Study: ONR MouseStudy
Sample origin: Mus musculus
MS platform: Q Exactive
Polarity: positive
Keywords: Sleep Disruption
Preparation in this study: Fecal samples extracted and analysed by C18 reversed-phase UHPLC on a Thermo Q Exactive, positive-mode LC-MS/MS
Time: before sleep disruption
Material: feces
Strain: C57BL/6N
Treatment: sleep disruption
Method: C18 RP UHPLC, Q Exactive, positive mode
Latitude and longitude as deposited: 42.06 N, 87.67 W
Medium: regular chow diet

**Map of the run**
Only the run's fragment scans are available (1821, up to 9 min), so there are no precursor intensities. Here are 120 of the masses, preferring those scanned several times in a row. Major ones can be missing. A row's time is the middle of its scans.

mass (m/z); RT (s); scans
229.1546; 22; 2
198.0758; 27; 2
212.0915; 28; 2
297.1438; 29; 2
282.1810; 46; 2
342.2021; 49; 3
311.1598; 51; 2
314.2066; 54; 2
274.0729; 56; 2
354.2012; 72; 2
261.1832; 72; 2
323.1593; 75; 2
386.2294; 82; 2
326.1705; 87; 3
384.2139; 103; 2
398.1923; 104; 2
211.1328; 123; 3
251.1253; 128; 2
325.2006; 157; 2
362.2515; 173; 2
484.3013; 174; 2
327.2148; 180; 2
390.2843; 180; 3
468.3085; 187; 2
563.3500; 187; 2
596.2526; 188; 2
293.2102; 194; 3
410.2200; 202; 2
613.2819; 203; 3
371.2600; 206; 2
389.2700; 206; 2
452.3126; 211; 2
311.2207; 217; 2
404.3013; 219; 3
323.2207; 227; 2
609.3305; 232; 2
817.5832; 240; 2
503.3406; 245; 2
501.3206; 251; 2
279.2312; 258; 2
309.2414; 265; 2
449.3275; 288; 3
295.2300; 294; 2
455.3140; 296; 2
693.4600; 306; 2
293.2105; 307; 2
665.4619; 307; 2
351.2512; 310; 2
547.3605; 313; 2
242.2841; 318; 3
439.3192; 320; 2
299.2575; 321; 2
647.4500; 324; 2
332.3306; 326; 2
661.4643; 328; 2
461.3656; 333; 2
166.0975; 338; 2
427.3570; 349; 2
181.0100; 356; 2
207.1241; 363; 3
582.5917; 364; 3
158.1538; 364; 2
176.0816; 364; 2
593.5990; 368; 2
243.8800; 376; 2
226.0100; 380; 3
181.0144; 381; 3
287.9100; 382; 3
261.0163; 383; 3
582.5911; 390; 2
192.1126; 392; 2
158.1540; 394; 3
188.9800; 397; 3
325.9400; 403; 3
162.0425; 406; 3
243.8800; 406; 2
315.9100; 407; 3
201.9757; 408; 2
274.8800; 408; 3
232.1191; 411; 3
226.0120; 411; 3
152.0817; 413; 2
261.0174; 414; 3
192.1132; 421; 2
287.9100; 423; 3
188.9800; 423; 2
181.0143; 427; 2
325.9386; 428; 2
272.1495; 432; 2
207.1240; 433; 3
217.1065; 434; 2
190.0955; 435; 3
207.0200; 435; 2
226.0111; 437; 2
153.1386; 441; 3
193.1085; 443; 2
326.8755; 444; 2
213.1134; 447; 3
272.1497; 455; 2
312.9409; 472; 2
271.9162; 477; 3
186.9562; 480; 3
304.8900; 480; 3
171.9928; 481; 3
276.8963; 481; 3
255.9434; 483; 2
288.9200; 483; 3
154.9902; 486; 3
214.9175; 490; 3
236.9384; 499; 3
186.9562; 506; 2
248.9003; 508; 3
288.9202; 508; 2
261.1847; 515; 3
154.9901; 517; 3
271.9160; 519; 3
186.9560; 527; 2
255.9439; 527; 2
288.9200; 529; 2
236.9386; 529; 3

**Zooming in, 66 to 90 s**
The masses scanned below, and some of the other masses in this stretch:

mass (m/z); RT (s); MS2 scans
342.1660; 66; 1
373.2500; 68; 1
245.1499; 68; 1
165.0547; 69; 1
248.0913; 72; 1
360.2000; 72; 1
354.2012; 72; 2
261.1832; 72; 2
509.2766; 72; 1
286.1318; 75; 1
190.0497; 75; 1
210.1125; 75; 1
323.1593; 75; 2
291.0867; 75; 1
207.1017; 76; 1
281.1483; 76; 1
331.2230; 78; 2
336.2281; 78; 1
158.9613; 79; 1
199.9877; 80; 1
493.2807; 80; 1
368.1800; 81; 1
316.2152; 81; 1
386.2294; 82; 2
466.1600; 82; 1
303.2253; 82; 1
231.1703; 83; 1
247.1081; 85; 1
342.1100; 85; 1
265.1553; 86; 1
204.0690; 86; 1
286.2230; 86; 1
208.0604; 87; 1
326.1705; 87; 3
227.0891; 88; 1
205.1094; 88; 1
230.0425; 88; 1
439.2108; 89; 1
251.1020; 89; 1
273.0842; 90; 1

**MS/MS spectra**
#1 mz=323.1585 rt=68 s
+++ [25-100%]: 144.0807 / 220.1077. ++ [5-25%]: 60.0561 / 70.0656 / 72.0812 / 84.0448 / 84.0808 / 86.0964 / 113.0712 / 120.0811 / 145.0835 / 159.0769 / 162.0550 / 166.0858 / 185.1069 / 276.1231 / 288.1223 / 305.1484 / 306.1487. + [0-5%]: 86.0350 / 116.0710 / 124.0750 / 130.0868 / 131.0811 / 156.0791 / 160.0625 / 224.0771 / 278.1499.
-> Best ion formula, uncertain: C16H23N2O5+.
Fragment ions:
- 305.1484: C16H21N2O4+ loss of H2O
- 288.1223: C16H18NO4+ loss of H2O + NH3
- 276.1231: C15H18NO4+ loss of CH5NO
- 185.1069: C12H13N2+ loss of C4H10O5
- 166.0858: C9H12NO2+ loss of C7H11NO3
- 162.0550: C9H8NO2+ loss of C7H15NO3
- 159.0769: C6H11N2O3+ loss of C10H12O2
- 144.0807: C10H10N+ loss of C6H13NO5
- 131.0811: C5H11N2O2+ loss of C11H12O3
- 130.0868: C6H12NO2+ loss of C10H11NO3
- 124.0750: C7H10NO+ loss of C9H13NO4
- 120.0811: C8H10N+
- 116.0710: C5H10NO2+
- 113.0712: C5H9N2O+
- 86.0964: C5H12N+
- 84.0808: C5H10N+
- 84.0448: C4H6NO+
- 72.0812: C4H10N+
- 70.0656: C4H8N+

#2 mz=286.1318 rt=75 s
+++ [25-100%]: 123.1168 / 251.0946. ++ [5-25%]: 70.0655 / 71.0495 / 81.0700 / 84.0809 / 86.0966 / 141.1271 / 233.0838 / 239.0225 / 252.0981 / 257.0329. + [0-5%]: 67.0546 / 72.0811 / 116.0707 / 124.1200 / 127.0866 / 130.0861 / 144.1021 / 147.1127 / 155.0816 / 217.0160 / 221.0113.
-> Best ion formula, uncertain: C10H24NO6S+.
Fragment ions:
- 251.0946: C10H19O5S+ loss of H2O + NH3
- 233.0838: C10H17O4S+ loss of 2 H2O + NH3
- 141.1271: C9H17O+
- 123.1168: C9H15+
- 81.0700: C6H9+
- 71.0495: C4H7O+
- 67.0546: C5H7+

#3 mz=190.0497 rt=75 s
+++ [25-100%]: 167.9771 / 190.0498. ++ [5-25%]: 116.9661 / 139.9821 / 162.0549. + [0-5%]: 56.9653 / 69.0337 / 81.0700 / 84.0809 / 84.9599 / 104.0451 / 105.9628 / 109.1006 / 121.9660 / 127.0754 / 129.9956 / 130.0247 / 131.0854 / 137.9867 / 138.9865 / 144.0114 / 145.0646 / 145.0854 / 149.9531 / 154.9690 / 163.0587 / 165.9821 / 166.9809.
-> Best ion formula, uncertain: C10H8NO3+.

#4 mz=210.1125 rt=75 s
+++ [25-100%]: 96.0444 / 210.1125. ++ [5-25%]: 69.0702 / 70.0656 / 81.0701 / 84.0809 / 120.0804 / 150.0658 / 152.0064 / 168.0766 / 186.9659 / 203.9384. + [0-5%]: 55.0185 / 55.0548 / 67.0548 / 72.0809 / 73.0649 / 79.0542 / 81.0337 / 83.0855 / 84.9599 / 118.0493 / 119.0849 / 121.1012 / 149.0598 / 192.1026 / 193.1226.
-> Composition C11H16NO3+; not identified further.
Fragment ions:
- 210.1125: C11H16NO3+ (precursor)
- 192.1026: C11H14NO2+ loss of H2O
- 149.0598: C9H9O2+ loss of C2H7NO
- 120.0804: C8H10N+ loss of C3H6O3
- 118.0493: C4H8NO3+ loss of C7H8
- 96.0444: C5H6NO+ loss of C6H10O2
- 84.0809: C5H10N+ loss of C6H6O3
- 81.0701: C6H9+ loss of C5H7NO3
- 81.0337: C5H5O+ loss of C6H11NO2
- 72.0809: C4H10N+ loss of C7H6O3
- 70.0656: C4H8N+ loss of C7H8O3
- 69.0702: C5H9+ loss of C6H7NO3
- 67.0548: C5H7+ loss of C6H9NO3
- 55.0548: C4H7+ loss of C7H9NO3

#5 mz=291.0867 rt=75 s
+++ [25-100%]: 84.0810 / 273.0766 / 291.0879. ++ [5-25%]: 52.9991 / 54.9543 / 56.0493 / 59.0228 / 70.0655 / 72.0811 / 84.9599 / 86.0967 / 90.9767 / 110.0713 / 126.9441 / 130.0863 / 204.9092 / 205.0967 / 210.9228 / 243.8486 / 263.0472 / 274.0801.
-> Neutral losses: H2O to 273.0766. Fragments with one fitting formula: 86.0967 C5H12N+, 84.0810 C5H10N+, 72.0811 C4H10N+, 70.0655 C4H8N+, 56.0493 C3H6N+. Commonly read as 86.0967 (leucine or isoleucine immonium), 84.0810 (lysine or pipecolate immonium), 70.0655 (proline immonium), though other structures fit.

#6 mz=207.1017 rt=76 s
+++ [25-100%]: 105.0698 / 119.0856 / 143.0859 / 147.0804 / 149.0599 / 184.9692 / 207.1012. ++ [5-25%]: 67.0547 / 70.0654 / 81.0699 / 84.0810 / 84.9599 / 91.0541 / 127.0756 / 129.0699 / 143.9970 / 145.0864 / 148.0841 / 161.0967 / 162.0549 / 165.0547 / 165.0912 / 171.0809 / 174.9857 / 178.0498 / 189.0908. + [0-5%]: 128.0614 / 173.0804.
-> Neutral losses: C2H2O to 165.0912, CH2O2 to 161.0967, C2H4O2 to 147.0804, CH2O2 + H2O to 143.0859. Fragments with one fitting formula: 143.0859 C11H11+, 129.0699 C10H9+, 119.0856 C9H11+, 105.0698 C8H9+, 91.0541 C7H7+, 84.0810 C5H10N+, 81.0699 C6H9+, 70.0654 C4H8N+, 67.0547 C5H7+. Commonly read as 91.0541 (benzyl or tropylium), 70.0654 (proline immonium), though other structures fit.

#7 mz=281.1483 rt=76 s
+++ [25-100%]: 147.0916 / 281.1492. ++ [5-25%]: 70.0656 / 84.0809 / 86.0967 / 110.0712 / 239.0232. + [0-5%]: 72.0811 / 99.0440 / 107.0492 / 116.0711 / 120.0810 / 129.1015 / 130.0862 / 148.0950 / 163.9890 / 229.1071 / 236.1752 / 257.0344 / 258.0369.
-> C14H21N2O4+; most likely C14H20N2O4 as [M+H]+. No structure assigned.
Fragment ions:
- 281.1492: C14H21N2O4+ (precursor)
- 147.0916: C9H11N2+ loss of C5H10O4
- 130.0862: C6H12NO2+ loss of C8H9NO2
- 120.0810: C8H10N+ loss of C6H11NO4
- 116.0711: C5H10NO2+ loss of C9H11NO2
- 86.0967: C5H12N+ loss of C9H9NO4
- 84.0809: C5H10N+ loss of C9H11NO4
- 72.0811: C4H10N+
- 70.0656: C4H8N+

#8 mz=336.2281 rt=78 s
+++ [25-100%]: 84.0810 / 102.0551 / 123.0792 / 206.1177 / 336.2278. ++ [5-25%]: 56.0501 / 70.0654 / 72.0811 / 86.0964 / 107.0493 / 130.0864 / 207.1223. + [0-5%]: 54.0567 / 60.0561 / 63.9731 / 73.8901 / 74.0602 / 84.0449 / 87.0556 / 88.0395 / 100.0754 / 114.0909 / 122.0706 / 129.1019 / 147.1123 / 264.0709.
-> C18H30N3O3+; most likely C18H29N3O3 as [M+H]+. No structure assigned.
Chance of each structure for C18H29N3O3 [M+H]+:
- CC(=O)NCCCNCCCCNC(=O)CCc1ccc(O)cc1 (in silico): 0.09
- CC(=O)NCCCCNCCCNC(=O)CCc1ccc(O)cc1 (in silico): 0.07
- not listed: 0.84
Fragment ions:
- 336.2278: C18H30N3O3+ (precursor)
- 206.1177: C12H16NO2+ loss of C6H14N2O
- 147.1123: C6H15N2O2+ loss of C12H15NO
- 130.0864: C6H12NO2+
- 129.1019: C6H13N2O+
- 123.0792: C6H9N3+•
- 122.0706: C6H8N3+
- 107.0493: C7H7O+
- 102.0551: C4H8NO2+
- 86.0964: C5H12N+
- 84.0810: C5H10N+
- 72.0811: C4H10N+
- 70.0654: C4H8N+
- 56.0501: C3H6N+

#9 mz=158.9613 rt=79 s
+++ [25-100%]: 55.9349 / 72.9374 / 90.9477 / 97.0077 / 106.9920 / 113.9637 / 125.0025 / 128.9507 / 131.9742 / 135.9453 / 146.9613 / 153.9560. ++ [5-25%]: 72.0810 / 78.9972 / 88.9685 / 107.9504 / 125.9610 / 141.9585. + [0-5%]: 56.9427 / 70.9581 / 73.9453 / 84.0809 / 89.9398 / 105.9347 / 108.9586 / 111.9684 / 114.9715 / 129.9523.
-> Likely salt cluster ion.

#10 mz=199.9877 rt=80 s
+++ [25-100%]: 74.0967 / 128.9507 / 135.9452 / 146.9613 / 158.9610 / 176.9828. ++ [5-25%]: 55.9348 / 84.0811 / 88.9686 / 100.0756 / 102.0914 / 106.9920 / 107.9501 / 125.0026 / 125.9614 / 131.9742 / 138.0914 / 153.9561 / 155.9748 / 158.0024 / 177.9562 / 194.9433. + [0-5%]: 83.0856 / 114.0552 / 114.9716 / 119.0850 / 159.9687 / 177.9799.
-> Likely inorganic or metal-containing ion.

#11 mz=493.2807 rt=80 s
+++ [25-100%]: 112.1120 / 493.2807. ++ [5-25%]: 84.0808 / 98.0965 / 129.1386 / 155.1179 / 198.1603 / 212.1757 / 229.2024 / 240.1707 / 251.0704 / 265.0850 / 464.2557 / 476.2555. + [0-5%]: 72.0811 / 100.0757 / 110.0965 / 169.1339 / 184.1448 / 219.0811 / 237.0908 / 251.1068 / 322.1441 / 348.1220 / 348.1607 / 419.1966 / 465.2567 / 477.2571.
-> Tentatively O=C1C2c3cc(ccc3OC2c2ccc(O)cc2)C2CC(O)=NCCCN1CCCCNCCCN2 or a related isomer (C28H36N4O4, [M+H]+). Likely class: 2-arylbenzofuran flavonoids.
Chance of each structure for C28H36N4O4 [M+H]+:
- O=C1C2c3cc(ccc3OC2c2ccc(O)cc2)C2CC(O)=NCCCN1CCCCNCCCN2: 0.42
- O=C1CC2NCCCNCCCCN(CCCN1)C(=O)C1c3c(cccc32)OC1c1ccc(O)cc1: 0.13
- O=C1CC2NCCCNCCCCN(CCCN1)C(=O)C=Cc1ccc(O)c(c1)Oc1ccc2cc1: 0.06
- not listed: 0.39
Fragment ions:
- 493.2807: C28H37N4O4+ (precursor)
- 476.2555: C28H34N3O4+ loss of NH3
- 464.2557: C27H34N3O4+ loss of CH3N
- 419.1966: C25H27N2O4+ loss of C3H10N2
- 348.1607: C22H22NO3+ loss of C6H15N3O
- 348.1220: C21H18NO4+ loss of C7H19N3
- 322.1441: C20H20NO3+ loss of C8H17N3O
- 265.0850: C17H13O3+
- 251.1068: C17H15O2+
- 251.0704: C16H11O3+
- 240.1707: C12H22N3O2+
- 237.0908: C16H13O2+
- 229.2024: C11H25N4O+
- 219.0811: C16H11O+
- 212.1757: C11H22N3O+
- 198.1603: C10H20N3O+
- 184.1448: C9H18N3O+
- 169.1339: C9H17N2O+
- 155.1179: C8H15N2O+
- 129.1386: C7H17N2+
- 112.1120: C7H14N+
- 110.0965: C7H12N+
- 100.0757: C5H10NO+
- 98.0965: C6H12N+
- 84.0808: C5H10N+
- 72.0811: C4H10N+

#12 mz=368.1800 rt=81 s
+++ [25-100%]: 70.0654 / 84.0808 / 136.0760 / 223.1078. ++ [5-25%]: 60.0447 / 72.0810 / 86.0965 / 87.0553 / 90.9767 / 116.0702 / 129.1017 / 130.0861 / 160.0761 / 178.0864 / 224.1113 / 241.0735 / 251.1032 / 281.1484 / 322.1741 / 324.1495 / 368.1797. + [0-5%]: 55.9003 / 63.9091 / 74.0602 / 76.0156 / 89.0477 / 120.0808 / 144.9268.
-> Tentatively Ser-Tyr-Val, CC(C)C(NC(=O)C(Cc1ccc(O)cc1)NC(=O)C(N)CO)C(=O)O or a related isomer (C17H25N3O6, [M+H]+).
Fragment ions:
- 368.1797: C17H26N3O6+ (precursor)
- 322.1741: C16H24N3O4+ loss of CH2O2
- 281.1484: C14H21N2O4+ loss of C3H5NO2
- 251.1032: C12H15N2O4+ loss of C5H11NO2
- 223.1078: C11H15N2O3+ loss of C6H11NO3
- 178.0864: C10H12NO2+ loss of C7H14N2O4
- 160.0761: C10H10NO+
- 136.0760: C8H10NO+
- 130.0861: C6H12NO2+
- 129.1017: C6H13N2O+
- 120.0808: C8H10N+
- 116.0702: C5H10NO2+
- 87.0553: C3H7N2O+
- 86.0965: C5H12N+
- 84.0808: C5H10N+
- 72.0810: C4H10N+
- 70.0654: C4H8N+
- 60.0447: C2H6NO+

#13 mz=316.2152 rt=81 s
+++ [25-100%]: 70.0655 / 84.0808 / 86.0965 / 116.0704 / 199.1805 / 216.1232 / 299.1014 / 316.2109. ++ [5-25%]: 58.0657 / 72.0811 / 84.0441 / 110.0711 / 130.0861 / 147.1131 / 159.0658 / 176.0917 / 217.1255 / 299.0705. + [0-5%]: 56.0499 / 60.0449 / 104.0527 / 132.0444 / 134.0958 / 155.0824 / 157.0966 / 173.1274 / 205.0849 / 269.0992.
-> Fragments with one fitting formula: 116.0704 C5H10NO2+, 86.0965 C5H12N+, 84.0808 C5H10N+, 84.0441 C4H6NO+, 72.0811 C4H10N+, 70.0655 C4H8N+, 58.0657 C3H8N+. Commonly read as 86.0965 (leucine or isoleucine immonium), 84.0808 (lysine or pipecolate immonium), 70.0655 (proline immonium), though other structures fit.

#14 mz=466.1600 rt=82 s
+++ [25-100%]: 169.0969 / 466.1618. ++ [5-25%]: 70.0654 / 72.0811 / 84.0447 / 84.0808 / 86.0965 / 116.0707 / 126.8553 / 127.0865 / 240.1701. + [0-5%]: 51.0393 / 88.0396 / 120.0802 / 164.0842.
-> Fragments with one fitting formula: 120.0802 C8H10N+, 116.0707 C5H10NO2+, 88.0396 C3H6NO2+, 86.0965 C5H12N+, 84.0808 C5H10N+, 84.0447 C4H6NO+, 72.0811 C4H10N+, 70.0654 C4H8N+. Commonly read as 86.0965 (leucine or isoleucine immonium), 84.0808 (lysine or pipecolate immonium), 84.0447 (glutamate or glutamine fragment), though other structures fit. Formula candidates: C24H24N3O7+ 0.20.

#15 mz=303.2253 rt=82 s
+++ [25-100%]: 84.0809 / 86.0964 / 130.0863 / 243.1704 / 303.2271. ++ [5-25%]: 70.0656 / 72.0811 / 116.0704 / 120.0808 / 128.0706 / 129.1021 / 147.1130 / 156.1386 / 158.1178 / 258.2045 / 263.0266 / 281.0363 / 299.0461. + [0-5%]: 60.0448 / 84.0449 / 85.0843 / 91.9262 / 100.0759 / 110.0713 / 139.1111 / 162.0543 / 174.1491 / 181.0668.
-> C15H31N2O4+; most likely C15H30N2O4 as [M+H]+. No structure assigned. Likely class: Carboxylic acids and derivatives.
Chance of each structure for C15H30N2O4 [M+H]+:
- CCCCCCC(O)CC(=O)NC(CCCCN)C(=O)O (in silico): 0.14
- 3-hydroxydecanoyl ornithine, CCCCCCCC(O)CC(=O)NC(CCCN)C(=O)O: 0.11
- not listed: 0.75
Fragment ions:
- 303.2271: C15H31N2O4+ (precursor)
- 243.1704: C12H23N2O3+ loss of C3H8O
- 158.1178: C8H16NO2+ loss of C7H15NO2
- 156.1386: C9H18NO+ loss of C6H13NO3
- 147.1130: C6H15N2O2+ loss of C9H16O2
- 130.0863: C6H12NO2+ loss of C9H19NO2
- 129.1021: C6H13N2O+ loss of C9H18O3
- 128.0706: C6H10NO2+ loss of C9H21NO2
- 120.0808: C8H10N+
- 116.0704: C5H10NO2+ loss of C10H21NO2
- 86.0964: C5H12N+
- 84.0809: C5H10N+
- 84.0449: C4H6NO+
- 72.0811: C4H10N+
- 70.0656: C4H8N+

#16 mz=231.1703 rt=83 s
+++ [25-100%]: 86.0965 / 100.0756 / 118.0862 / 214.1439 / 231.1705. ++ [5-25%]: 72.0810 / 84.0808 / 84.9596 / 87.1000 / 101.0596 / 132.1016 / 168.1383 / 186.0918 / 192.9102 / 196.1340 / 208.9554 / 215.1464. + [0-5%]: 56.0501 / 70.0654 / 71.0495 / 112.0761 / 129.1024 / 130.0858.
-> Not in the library, but it fragments like H-Lys-Leu-OH (CC(C)CC(NC(=O)C(N)CCCCN)C(=O)O) offset by -29.0265 = -CH3N. (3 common, 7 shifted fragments) Formula C11H22N2O3, [M+H]+. The link is tentative.
Fragment ions:
- 231.1705: C11H23N2O3+ (precursor)
- 214.1439: C11H20NO3+ loss of NH3
- 196.1340: C11H18NO2+ loss of H2O + NH3
- 168.1383: C10H18NO+ loss of CH5NO2
- 132.1016: C6H14NO2+ loss of C5H9NO
- 130.0858: C6H12NO2+ loss of C5H11NO
- 129.1024: C6H13N2O+ loss of C5H10O2
- 118.0862: C5H12NO2+ loss of C6H11NO
- 101.0596: C5H9O2+ loss of C6H14N2O
- 100.0756: C5H10NO+ loss of C6H13NO2
- 86.0965: C5H12N+ loss of C6H11NO3
- 84.0808: C5H10N+ loss of C6H13NO3
- 72.0810: C4H10N+ loss of C7H13NO3

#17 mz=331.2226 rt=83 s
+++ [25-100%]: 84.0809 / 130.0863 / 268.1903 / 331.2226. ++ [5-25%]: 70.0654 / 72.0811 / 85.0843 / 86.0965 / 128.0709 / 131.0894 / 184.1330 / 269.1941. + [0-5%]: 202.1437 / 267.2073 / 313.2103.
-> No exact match. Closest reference: Lys-C8:0, CCCCCCCC(=O)NC(CCCCN)C(=O)O ([M+H]+ 273.2173), shifted by +58.0055 (+C2H2O2). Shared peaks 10, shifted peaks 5. So [M+H]+ of C16H30N2O5. The formula is firmer than the structure.
Fragment ions:
- 331.2226: C16H31N2O5+ (precursor)
- 313.2103: C16H29N2O4+ loss of H2O
- 268.1903: C15H26NO3+ loss of CH5NO2
- 202.1437: C10H20NO3+ loss of C6H11NO2
- 184.1330: C10H18NO2+ loss of C6H13NO3
- 130.0863: C6H12NO2+
- 128.0709: C6H10NO2+
- 86.0965: C5H12N+
- 84.0809: C5H10N+
- 72.0811: C4H10N+
- 70.0654: C4H8N+

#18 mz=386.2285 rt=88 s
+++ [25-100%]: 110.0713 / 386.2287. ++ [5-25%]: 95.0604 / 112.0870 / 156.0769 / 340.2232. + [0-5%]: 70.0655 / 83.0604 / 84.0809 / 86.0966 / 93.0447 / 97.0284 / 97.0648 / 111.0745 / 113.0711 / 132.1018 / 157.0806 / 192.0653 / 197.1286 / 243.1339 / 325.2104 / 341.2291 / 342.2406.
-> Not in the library, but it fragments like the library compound (CCCCCC(C)NC(Cc1cnc[nH]1)C(=O)O) offset by +132.0423 = +C5H8O4. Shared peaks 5, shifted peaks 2. So [M+H]+ of C18H31N3O6. The scaffold is a hypothesis.
Fragment ions:
- 386.2287: C18H32N3O6+ (precursor)
- 342.2406: C17H32N3O4+ loss of CO2
- 340.2232: C17H30N3O4+ loss of CH2O2
- 156.0769: C6H10N3O2+
- 112.0870: C5H10N3+
- 110.0713: C5H8N3+
- 95.0604: C5H7N2+
- 93.0447: C5H5N2+
- 83.0604: C4H7N2+

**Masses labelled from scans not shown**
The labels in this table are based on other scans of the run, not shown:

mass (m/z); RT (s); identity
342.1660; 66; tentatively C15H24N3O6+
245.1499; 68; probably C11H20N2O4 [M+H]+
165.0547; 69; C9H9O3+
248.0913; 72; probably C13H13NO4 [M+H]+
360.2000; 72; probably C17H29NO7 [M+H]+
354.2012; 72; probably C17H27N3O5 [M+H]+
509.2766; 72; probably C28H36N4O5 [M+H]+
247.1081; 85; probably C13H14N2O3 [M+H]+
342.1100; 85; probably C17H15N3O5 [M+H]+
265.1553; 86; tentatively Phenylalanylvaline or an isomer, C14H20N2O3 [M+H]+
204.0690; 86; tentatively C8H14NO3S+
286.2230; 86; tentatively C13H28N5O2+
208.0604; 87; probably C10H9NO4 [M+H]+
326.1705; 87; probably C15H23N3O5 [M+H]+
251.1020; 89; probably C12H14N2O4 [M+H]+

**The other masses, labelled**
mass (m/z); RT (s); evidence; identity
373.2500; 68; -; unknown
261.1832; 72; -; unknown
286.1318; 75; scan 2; tentatively C10H24NO6S+
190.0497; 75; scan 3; tentatively C10H8NO3+
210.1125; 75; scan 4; C11H16NO3+
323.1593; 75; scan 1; tentatively C16H23N2O5+
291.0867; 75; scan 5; unknown
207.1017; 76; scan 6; unknown
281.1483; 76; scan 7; probably C14H20N2O4 [M+H]+
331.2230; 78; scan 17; probably C16H30N2O5 [M+H]+
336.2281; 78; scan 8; probably C18H29N3O3 [M+H]+
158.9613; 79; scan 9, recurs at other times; probably a salt cluster ion (perhaps background, or a peak's tail)
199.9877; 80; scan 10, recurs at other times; probably an inorganic or metal-containing ion (perhaps background, or a peak's tail)
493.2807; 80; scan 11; tentatively O=C1C2c3cc(ccc3OC2c2ccc(O)cc2)C2CC(O)=NCCCN1CCCCNCCCN2 or an isomer, C28H36N4O4 [M+H]+
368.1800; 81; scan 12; tentatively Ser-Tyr-Val or an isomer, C17H25N3O6 [M+H]+
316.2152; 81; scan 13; unknown
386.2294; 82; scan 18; probably C18H31N3O6 [M+H]+
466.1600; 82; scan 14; unknown
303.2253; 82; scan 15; probably C15H30N2O4 [M+H]+
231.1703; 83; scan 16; probably C11H22N2O3 [M+H]+
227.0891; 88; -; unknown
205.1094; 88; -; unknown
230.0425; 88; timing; probably [M+Na]+ of the molecule that gives 208.0604 (C10H9NO4)
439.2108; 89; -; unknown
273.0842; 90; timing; probably [M+Na]+ of the molecule that gives 251.1020 (C12H14N2O4)

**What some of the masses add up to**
- At 87 s, 2 masses probably come from one molecule, C10H9NO4: 208.0604 [M+H]+ and 230.0425 [M+Na]+.
- At 89 s, 2 masses probably come from one molecule, C12H14N2O4: 251.1020 [M+H]+ and 273.0842 [M+Na]+.